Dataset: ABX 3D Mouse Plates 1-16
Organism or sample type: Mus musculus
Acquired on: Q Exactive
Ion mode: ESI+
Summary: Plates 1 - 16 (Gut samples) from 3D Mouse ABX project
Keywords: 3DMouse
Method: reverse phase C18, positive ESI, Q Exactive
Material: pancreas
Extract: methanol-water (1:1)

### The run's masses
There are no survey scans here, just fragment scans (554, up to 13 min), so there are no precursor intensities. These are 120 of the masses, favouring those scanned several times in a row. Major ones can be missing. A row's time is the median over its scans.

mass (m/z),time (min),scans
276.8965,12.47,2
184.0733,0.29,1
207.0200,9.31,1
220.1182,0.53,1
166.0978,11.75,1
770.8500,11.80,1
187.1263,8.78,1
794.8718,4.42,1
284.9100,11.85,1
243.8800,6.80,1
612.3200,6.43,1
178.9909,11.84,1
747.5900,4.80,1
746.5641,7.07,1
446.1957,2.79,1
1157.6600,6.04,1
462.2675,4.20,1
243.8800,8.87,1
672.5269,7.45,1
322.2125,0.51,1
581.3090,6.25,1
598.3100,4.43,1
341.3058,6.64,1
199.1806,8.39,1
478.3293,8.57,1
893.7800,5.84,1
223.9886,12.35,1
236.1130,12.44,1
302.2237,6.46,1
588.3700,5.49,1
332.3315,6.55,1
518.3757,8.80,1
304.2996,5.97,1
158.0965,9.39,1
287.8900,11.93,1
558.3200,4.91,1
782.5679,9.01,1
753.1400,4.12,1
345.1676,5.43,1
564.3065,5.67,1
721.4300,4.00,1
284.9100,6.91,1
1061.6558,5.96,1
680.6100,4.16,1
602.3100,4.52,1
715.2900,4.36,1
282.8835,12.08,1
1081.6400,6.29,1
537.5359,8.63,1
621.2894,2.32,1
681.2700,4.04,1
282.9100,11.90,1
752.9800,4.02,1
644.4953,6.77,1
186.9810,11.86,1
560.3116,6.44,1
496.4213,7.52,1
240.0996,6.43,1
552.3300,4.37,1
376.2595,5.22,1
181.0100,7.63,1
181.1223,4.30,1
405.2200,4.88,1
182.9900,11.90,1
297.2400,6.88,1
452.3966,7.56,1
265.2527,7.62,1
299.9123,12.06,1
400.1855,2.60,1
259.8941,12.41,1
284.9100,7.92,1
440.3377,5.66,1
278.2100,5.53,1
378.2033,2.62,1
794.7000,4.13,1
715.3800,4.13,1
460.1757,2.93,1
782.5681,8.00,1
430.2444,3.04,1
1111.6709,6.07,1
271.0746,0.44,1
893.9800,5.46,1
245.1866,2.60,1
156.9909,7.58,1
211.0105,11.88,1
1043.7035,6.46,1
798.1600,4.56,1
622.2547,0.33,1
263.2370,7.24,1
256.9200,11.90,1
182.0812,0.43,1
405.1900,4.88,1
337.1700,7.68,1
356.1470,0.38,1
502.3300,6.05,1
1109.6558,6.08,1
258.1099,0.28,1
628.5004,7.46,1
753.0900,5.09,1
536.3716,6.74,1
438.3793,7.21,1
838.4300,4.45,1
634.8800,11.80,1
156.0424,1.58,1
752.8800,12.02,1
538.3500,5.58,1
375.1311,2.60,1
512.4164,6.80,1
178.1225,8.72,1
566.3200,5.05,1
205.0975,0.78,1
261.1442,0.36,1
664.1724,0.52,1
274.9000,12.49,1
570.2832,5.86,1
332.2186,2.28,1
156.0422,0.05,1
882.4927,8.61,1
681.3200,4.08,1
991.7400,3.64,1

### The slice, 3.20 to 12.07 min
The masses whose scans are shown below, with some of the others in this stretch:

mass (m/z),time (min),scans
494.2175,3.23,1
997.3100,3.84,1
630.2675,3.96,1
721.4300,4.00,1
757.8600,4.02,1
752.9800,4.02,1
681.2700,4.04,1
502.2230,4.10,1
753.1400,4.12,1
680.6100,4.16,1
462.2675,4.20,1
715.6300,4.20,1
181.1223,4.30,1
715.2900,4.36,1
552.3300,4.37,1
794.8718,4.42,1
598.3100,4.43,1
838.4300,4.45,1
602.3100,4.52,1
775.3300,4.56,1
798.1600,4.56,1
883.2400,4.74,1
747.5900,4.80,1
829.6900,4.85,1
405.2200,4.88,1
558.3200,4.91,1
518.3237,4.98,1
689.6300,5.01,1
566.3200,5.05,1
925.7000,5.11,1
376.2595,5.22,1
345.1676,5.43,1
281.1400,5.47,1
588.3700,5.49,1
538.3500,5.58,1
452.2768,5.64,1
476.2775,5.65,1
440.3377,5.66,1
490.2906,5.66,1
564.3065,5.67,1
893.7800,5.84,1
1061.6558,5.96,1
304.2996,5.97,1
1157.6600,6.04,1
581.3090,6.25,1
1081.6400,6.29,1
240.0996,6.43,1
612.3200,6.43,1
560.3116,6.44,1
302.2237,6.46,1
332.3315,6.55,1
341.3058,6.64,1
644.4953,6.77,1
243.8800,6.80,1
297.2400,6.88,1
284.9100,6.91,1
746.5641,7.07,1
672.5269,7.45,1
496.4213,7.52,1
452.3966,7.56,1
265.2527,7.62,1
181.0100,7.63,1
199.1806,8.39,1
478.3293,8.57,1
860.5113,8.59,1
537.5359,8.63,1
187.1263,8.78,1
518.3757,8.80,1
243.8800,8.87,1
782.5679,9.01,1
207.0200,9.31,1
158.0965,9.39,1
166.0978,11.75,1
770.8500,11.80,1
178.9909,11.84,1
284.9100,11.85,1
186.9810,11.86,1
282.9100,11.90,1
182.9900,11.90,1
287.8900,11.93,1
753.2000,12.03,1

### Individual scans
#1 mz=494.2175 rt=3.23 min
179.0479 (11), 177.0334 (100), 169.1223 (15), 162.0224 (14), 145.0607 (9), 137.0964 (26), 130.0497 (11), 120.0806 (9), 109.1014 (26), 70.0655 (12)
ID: Small ions: 169.1223 C10H17O2+, 145.0607 C5H9N2O3+, 137.0964 C9H13O+, 130.0497 C5H8NO3+, 120.0806 C8H10N+, 109.1014 C8H13+, 70.0655 C4H8N+.

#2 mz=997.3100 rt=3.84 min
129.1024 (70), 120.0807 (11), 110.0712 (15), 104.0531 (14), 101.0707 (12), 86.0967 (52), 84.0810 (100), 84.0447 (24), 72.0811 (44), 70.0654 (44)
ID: Small ions: 129.1024 C6H13N2O+, 120.0807 C8H10N+, 110.0712 C5H8N3+, 101.0707 C4H9N2O+, 86.0967 C5H12N+, 84.0810 C5H10N+, 84.0447 C4H6NO+, 72.0811 C4H10N+, 70.0654 C4H8N+. Often a marker: 86.0967 (leucine or isoleucine immonium), 84.0810 (lysine or pipecolate immonium), 84.0447 (glutamate or glutamine fragment); isomers are possible.

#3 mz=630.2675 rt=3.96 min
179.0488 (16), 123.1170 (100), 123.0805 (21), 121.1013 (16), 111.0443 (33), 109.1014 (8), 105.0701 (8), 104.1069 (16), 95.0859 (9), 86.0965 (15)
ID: Tentative formulas, best first: C34H41NNaO9+, score 0.12; C40H40NO4S+, score 0.08. Small ions: 123.1170 C9H15+, 123.0805 C8H11O+, 121.1013 C9H13+, 111.0443 C6H7O2+, 109.1014 C8H13+, 105.0701 C8H9+, 104.1069 C5H14NO+, 95.0859 C7H11+, 86.0965 C5H12N+. Often a marker: 104.1069 (choline), 86.0965 (leucine or isoleucine immonium); isomers are possible.

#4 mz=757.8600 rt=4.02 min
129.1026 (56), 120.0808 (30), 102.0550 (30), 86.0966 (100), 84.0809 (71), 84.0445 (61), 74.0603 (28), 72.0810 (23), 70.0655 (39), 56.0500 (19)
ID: Small ions: 129.1026 C6H13N2O+, 120.0808 C8H10N+, 102.0550 C4H8NO2+, 86.0966 C5H12N+, 84.0809 C5H10N+, 84.0445 C4H6NO+, 74.0603 C3H8NO+, 72.0810 C4H10N+, 70.0655 C4H8N+, 56.0500 C3H6N+. Often a marker: 120.0808 (phenylalanine immonium), 86.0966 (leucine or isoleucine immonium), 84.0809 (lysine or pipecolate immonium); isomers are possible.

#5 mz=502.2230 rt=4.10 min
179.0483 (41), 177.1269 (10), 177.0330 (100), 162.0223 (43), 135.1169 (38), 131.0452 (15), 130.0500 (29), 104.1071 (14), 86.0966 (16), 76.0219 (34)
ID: Small ions: 135.1169 C10H15+, 130.0500 C5H8NO3+, 104.1071 C5H14NO+, 86.0966 C5H12N+. Often a marker: 86.0966 (leucine or isoleucine immonium); isomers are possible.

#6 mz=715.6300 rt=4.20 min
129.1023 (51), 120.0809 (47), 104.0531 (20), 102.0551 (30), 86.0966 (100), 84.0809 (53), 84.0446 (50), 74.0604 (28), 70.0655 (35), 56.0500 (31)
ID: Small ions: 129.1023 C6H13N2O+, 120.0809 C8H10N+, 102.0551 C4H8NO2+, 86.0966 C5H12N+, 84.0809 C5H10N+, 84.0446 C4H6NO+, 74.0604 C3H8NO+, 70.0655 C4H8N+, 56.0500 C3H6N+. Often a marker: 120.0809 (phenylalanine immonium), 86.0966 (leucine or isoleucine immonium), 84.0809 (lysine or pipecolate immonium); isomers are possible.

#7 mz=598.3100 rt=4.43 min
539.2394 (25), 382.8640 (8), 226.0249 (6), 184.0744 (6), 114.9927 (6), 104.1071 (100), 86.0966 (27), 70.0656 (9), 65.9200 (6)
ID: Best ion formula, uncertain: C28H50NNaO9P+.
Fragment ions: m/z 70.0656 C4H8N+; m/z 86.0966 C5H12N+; m/z 104.1071 C5H14NO+; m/z 226.0249 C7H10NNaO4P+; m/z 539.2394 C25H41NaO9P+ loss of C3H9N

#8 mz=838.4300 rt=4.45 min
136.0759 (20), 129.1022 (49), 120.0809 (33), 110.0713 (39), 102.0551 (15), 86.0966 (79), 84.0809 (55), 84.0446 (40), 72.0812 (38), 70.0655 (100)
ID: Small ions: 136.0759 C8H10NO+, 129.1022 C6H13N2O+, 120.0809 C8H10N+, 110.0713 C5H8N3+, 102.0551 C4H8NO2+, 86.0966 C5H12N+, 84.0809 C5H10N+, 84.0446 C4H6NO+, 72.0812 C4H10N+, 70.0655 C4H8N+. Often a marker: 136.0759 (tyrosine immonium), 120.0809 (phenylalanine immonium), 110.0713 (histidine immonium); isomers are possible.

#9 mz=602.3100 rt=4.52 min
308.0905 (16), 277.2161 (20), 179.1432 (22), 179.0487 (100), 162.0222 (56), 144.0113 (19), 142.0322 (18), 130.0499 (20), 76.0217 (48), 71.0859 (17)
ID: Ion C28H48N3O9S+, likely [M+H]+ of C28H47N3O9S; structure open.
Fragment ions: m/z 71.0859 C5H11+; m/z 76.0217 C2H6NS+; m/z 130.0499 C5H8NO3+; m/z 142.0322 C6H8NOS+; m/z 144.0113 C5H6NO2S+; m/z 162.0222 C5H8NO3S+; m/z 179.1432 C12H19O+; m/z 277.2161 C18H29O2+; m/z 308.0905 C10H18N3O6S+
Structure candidates for C28H47N3O9S [M+H]+, most likely first: CCCCCC(=O)CC(C=CCCCCCCCC(=O)O)SCC(NC(=O)CCC(N)C(=O)O)C(=O)NCC(=O)O (in silico) 0.06; CCCCCC=CC(CC(=O)CCCCCCCC(=O)O)SCC(NC(=O)CCC(N)C(=O)O)C(=O)NCC(=O)O (in silico) 0.06; other 0.88

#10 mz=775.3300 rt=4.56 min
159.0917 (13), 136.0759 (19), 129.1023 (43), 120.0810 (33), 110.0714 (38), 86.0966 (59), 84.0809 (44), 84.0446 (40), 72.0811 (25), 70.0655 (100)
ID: Small ions: 159.0917 C10H11N2+, 136.0759 C8H10NO+, 129.1023 C6H13N2O+, 120.0810 C8H10N+, 110.0714 C5H8N3+, 86.0966 C5H12N+, 84.0809 C5H10N+, 84.0446 C4H6NO+, 72.0811 C4H10N+, 70.0655 C4H8N+. Often a marker: 136.0759 (tyrosine immonium), 120.0810 (phenylalanine immonium), 110.0714 (histidine immonium); isomers are possible.

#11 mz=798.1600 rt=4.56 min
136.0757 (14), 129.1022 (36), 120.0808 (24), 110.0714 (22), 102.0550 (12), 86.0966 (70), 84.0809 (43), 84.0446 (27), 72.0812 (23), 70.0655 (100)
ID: Small ions: 136.0757 C8H10NO+, 129.1022 C6H13N2O+, 120.0808 C8H10N+, 110.0714 C5H8N3+, 102.0550 C4H8NO2+, 86.0966 C5H12N+, 84.0809 C5H10N+, 84.0446 C4H6NO+, 72.0812 C4H10N+, 70.0655 C4H8N+. Often a marker: 120.0808 (phenylalanine immonium), 110.0714 (histidine immonium), 86.0966 (leucine or isoleucine immonium); isomers are possible.

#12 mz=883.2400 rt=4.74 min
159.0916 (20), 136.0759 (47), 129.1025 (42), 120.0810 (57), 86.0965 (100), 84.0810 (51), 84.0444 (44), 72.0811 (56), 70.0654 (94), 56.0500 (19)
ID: Small ions: 159.0916 C10H11N2+, 136.0759 C8H10NO+, 129.1025 C6H13N2O+, 120.0810 C8H10N+, 86.0965 C5H12N+, 84.0810 C5H10N+, 84.0444 C4H6NO+, 72.0811 C4H10N+, 70.0654 C4H8N+, 56.0500 C3H6N+. Often a marker: 159.0916 (tryptophan immonium), 136.0759 (tyrosine immonium), 120.0810 (phenylalanine immonium); isomers are possible.

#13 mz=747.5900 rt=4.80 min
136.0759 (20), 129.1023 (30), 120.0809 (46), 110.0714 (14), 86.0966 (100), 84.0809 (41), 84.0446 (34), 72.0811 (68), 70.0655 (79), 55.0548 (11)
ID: Tentative formulas, best first: C44H79N2O7+, score 0.15. Small ions: 136.0759 C8H10NO+, 129.1023 C6H13N2O+, 120.0809 C8H10N+, 110.0714 C5H8N3+, 86.0966 C5H12N+, 84.0809 C5H10N+, 84.0446 C4H6NO+, 72.0811 C4H10N+, 70.0655 C4H8N+, 55.0548 C4H7+. Often a marker: 136.0759 (tyrosine immonium), 120.0809 (phenylalanine immonium), 86.0966 (leucine or isoleucine immonium); isomers are possible.

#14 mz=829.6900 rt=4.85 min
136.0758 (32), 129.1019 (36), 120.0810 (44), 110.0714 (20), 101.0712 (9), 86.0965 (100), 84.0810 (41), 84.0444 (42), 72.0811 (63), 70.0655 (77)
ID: Small ions: 136.0758 C8H10NO+, 120.0810 C8H10N+, 110.0714 C5H8N3+, 101.0712 C4H9N2O+, 86.0965 C5H12N+, 84.0810 C5H10N+, 84.0444 C4H6NO+, 72.0811 C4H10N+, 70.0655 C4H8N+. Often a marker: 136.0758 (tyrosine immonium), 120.0810 (phenylalanine immonium), 110.0714 (histidine immonium); isomers are possible.

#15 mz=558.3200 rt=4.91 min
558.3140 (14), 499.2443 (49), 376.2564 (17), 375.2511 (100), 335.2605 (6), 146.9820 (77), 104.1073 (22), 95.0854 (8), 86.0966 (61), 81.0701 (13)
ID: Ion C26H50NNaO8P+, likely [M+Na]+ of C26H50NO8P; structure open. Likely class: Glycerophospholipids.
Fragment ions: m/z 81.0701 C6H9+; m/z 86.0966 C5H12N+; m/z 95.0854 C7H11+; m/z 104.1073 C5H14NO+; m/z 146.9820 C2H5NaO4P+; m/z 375.2511 C21H36NaO4+; m/z 499.2443 C23H41NaO8P+ loss of C3H9N; m/z 558.3140 C26H50NNaO8P+ (precursor)

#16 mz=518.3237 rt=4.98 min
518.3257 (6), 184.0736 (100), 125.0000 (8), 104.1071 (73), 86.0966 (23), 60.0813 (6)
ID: Lipid: LPC 18:3 (C26H48NO7P, [M+H]+).
Fragment ions: m/z 60.0813 C3H10N+; m/z 86.0966 C5H12N+; m/z 104.1071 C5H14NO+; m/z 125.0000 C2H6O4P+; m/z 184.0736 C5H15NO4P+; m/z 518.3257 C26H49NO7P+ (precursor)

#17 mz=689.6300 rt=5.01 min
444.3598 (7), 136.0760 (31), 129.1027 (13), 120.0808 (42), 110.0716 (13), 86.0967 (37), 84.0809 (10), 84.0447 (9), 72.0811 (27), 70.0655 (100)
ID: Tentative formulas, best first: C42H81N4O3+, score 0.13. Small ions: 136.0760 C8H10NO+, 129.1027 C6H13N2O+, 120.0808 C8H10N+, 110.0716 C5H8N3+, 86.0967 C5H12N+, 84.0809 C5H10N+, 84.0447 C4H6NO+, 72.0811 C4H10N+, 70.0655 C4H8N+. Often a marker: 136.0760 (tyrosine immonium), 120.0808 (phenylalanine immonium), 86.0967 (leucine or isoleucine immonium); isomers are possible.

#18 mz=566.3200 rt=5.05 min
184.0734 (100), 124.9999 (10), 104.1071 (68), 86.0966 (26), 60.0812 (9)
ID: Composition C28H50NNaO7P+; not identified further.
Fragment ions: m/z 60.0812 C3H10N+; m/z 86.0966 C5H12N+; m/z 104.1071 C5H14NO+

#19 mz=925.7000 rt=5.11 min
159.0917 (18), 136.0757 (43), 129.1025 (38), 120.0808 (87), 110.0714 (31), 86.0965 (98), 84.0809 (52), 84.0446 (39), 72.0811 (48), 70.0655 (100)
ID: Small ions: 159.0917 C10H11N2+, 136.0757 C8H10NO+, 129.1025 C6H13N2O+, 120.0808 C8H10N+, 110.0714 C5H8N3+, 86.0965 C5H12N+, 84.0809 C5H10N+, 84.0446 C4H6NO+, 72.0811 C4H10N+, 70.0655 C4H8N+. Often a marker: 159.0917 (tryptophan immonium), 136.0757 (tyrosine immonium), 120.0808 (phenylalanine immonium); isomers are possible.

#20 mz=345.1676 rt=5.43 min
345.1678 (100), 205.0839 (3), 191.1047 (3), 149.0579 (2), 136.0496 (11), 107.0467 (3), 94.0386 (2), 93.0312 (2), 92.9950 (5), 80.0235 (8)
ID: Best ion formula, uncertain: C18H26NaO5+.
Fragment ions: m/z 92.9950 C3H2NaO2+; m/z 93.0312 C4H6NaO+; m/z 107.0467 C5H8NaO+; m/z 149.0579 C7H10NaO2+; m/z 191.1047 C10H16NaO2+; m/z 205.0839 C10H14NaO3+; m/z 345.1678 C18H26NaO5+ (precursor)

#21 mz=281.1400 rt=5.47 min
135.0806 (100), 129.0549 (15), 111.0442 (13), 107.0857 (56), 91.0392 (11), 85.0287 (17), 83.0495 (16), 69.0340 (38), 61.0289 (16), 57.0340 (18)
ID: Composition C15H21O5+; not identified further.
Fragment ions: m/z 57.0340 C3H5O+; m/z 61.0289 C2H5O2+; m/z 69.0340 C4H5O+; m/z 83.0495 C5H7O+; m/z 85.0287 C4H5O2+; m/z 91.0392 C3H7O3+; m/z 107.0857 C8H11+; m/z 111.0442 C6H7O2+; m/z 129.0549 C6H9O3+; m/z 135.0806 C9H11O+
Structure candidates for C15H22O6 [M+H-H2O]+, most likely first: Cc1ccc(C2OC(CO)C(O)C(C(O)CO)O2)cc1C 0.18; Cc1ccc(C2OCC(O)C(C(O)C(O)CO)O2)cc1C 0.08; other 0.74

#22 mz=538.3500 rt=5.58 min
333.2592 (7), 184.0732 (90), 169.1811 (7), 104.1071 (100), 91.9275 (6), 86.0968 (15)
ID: Lipid LPC 18:1;O (C26H52NO8P, [M+H]+); chains and positions are not fixed.
Fragment ions: m/z 86.0968 C5H12N+; m/z 104.1071 C5H14NO+; m/z 184.0732 C5H15NO4P+

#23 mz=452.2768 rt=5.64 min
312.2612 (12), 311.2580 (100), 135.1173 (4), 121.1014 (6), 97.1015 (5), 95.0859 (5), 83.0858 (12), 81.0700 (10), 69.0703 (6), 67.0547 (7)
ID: lysophosphatidylethanolamine; LPE 16:1; C21H42NO7P; [M+H]+.
Fragment ions: m/z 67.0547 C5H7+; m/z 69.0703 C5H9+; m/z 81.0700 C6H9+; m/z 83.0858 C6H11+; m/z 95.0859 C7H11+; m/z 97.1015 C7H13+; m/z 121.1014 C9H13+; m/z 135.1173 C10H15+; m/z 311.2580 C19H35O3+

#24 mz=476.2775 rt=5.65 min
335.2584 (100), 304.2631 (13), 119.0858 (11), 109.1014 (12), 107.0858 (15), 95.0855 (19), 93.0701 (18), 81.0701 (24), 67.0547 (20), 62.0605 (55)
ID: LPE 18:3, C23H42NO7P, [M+H]+; lysophosphatidylethanolamine by its class-specific fragments.
Fragment ions: m/z 62.0605 C2H8NO+; m/z 67.0547 C5H7+; m/z 81.0701 C6H9+; m/z 93.0701 C7H9+; m/z 95.0855 C7H11+; m/z 107.0858 C8H11+; m/z 109.1014 C8H13+; m/z 119.0858 C9H11+; m/z 304.2631 C20H34NO+; m/z 335.2584 C21H35O3+

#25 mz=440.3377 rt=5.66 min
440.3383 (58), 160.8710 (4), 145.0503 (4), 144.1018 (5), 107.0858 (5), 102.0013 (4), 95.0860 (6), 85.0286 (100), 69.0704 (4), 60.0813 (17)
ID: Fragments are those of a acylcarnitine. Mass fits CAR 18:2;O, C25H45NO5, as [M+H]+.
Fragment ions: m/z 60.0813 C3H10N+; m/z 69.0704 C5H9+; m/z 85.0286 C4H5O2+; m/z 95.0860 C7H11+; m/z 107.0858 C8H11+; m/z 144.1018 C7H14NO2+; m/z 145.0503 C6H9O4+; m/z 440.3383 C25H46NO5+ (precursor)

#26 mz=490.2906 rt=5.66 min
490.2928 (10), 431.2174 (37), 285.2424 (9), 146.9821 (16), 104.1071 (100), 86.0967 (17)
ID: C22H46NO7P, seen as [M+Na]+: LPC 14:0.
Fragment ions: m/z 86.0967 C5H12N+; m/z 104.1071 C5H14NO+; m/z 146.9821 C2H5NaO4P+; m/z 285.2424 C17H33O3+; m/z 431.2174 C19H37NaO7P+ loss of C3H9N; m/z 490.2928 C22H46NNaO7P+ (precursor)

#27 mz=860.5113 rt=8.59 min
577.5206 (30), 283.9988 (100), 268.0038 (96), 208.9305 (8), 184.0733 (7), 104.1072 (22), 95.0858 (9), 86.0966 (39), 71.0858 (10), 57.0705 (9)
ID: Small ions: 104.1072 C5H14NO+, 95.0858 C7H11+, 86.0966 C5H12N+, 71.0858 C5H11+, 57.0705 C4H9+. Often a marker: 104.1072 (choline); isomers are possible.

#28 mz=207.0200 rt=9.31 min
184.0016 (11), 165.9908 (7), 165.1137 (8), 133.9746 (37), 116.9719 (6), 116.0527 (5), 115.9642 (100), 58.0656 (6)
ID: Unassigned.

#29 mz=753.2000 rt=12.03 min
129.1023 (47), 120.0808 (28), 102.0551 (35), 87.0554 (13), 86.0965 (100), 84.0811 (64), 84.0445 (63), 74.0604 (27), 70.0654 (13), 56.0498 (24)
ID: Small ions: 129.1023 C6H13N2O+, 120.0808 C8H10N+, 102.0551 C4H8NO2+, 87.0554 C3H7N2O+, 86.0965 C5H12N+, 84.0811 C5H10N+, 84.0445 C4H6NO+, 74.0604 C3H8NO+, 70.0654 C4H8N+, 56.0498 C3H6N+. Often a marker: 120.0808 (phenylalanine immonium), 86.0965 (leucine or isoleucine immonium), 84.0811 (lysine or pipecolate immonium); isomers are possible.

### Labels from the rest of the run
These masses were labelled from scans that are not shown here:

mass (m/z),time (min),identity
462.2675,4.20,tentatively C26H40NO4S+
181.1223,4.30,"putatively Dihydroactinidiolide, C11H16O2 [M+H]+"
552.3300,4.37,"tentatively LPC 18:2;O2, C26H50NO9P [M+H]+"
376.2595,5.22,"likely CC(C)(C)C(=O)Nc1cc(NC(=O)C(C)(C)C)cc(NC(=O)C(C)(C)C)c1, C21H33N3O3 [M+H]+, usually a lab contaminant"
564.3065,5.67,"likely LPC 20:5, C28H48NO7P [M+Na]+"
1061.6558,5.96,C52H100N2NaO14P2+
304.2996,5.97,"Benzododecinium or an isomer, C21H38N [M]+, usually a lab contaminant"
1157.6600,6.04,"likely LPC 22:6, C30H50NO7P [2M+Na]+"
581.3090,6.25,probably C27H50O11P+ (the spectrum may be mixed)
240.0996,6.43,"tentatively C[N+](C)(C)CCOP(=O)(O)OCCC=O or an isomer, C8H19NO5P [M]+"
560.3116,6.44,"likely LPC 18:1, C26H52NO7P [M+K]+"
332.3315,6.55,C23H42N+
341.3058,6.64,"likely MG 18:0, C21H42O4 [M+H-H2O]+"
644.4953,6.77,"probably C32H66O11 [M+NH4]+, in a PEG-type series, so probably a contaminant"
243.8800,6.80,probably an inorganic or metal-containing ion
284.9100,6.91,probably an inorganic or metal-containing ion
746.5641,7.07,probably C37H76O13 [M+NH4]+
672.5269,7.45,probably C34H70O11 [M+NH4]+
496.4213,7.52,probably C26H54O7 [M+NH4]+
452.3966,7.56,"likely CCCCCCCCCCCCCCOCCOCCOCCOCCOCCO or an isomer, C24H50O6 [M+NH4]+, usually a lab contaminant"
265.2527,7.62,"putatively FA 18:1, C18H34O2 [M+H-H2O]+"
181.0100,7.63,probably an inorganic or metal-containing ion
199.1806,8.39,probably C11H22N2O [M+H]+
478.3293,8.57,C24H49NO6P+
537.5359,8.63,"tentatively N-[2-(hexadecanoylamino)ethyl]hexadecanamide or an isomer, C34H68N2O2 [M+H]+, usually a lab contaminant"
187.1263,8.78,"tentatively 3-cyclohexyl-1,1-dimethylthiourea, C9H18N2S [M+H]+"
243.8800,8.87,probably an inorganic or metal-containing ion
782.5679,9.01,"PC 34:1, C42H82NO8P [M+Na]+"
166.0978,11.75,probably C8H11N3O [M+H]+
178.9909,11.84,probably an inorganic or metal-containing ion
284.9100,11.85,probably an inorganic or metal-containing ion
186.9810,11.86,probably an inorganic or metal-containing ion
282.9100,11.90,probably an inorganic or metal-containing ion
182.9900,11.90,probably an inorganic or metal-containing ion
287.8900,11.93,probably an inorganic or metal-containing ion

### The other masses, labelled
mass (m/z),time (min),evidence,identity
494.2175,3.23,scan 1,unassigned
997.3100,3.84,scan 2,unassigned
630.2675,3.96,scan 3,unassigned
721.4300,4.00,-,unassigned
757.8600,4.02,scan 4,unassigned
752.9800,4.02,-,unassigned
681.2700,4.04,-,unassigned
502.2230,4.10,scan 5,unassigned
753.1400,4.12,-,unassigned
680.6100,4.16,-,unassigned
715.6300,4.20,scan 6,unassigned
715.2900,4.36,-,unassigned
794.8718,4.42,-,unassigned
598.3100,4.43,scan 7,tentatively C28H50NNaO9P+
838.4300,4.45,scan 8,unassigned
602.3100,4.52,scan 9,probably C28H47N3O9S [M+H]+
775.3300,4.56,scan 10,unassigned
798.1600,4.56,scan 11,unassigned
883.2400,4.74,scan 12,unassigned
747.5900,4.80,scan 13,unassigned
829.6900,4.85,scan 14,unassigned
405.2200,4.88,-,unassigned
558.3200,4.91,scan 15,probably C26H50NO8P [M+Na]+
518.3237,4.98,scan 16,"LPC 18:3, C26H48NO7P [M+H]+"
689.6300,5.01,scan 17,unassigned
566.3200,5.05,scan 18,C28H50NNaO7P+
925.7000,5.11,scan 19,unassigned
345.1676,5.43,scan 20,tentatively C18H26NaO5+
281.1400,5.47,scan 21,C15H21O5+
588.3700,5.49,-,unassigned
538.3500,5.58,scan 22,"LPC 18:1;O, C26H52NO8P [M+H]+"
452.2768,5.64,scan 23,"LPE 16:1, C21H42NO7P [M+H]+"
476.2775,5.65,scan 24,"LPE 18:3, C23H42NO7P [M+H]+"
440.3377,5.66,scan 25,"CAR 18:2;O, C25H45NO5 [M+H]+"
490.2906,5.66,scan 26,"putatively LPC 14:0, C22H46NO7P [M+Na]+"
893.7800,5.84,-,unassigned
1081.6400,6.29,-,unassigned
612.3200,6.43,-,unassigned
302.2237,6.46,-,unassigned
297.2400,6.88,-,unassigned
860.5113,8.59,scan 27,unassigned
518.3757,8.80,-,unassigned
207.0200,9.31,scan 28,unassigned
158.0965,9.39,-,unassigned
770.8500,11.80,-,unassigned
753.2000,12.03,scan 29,unassigned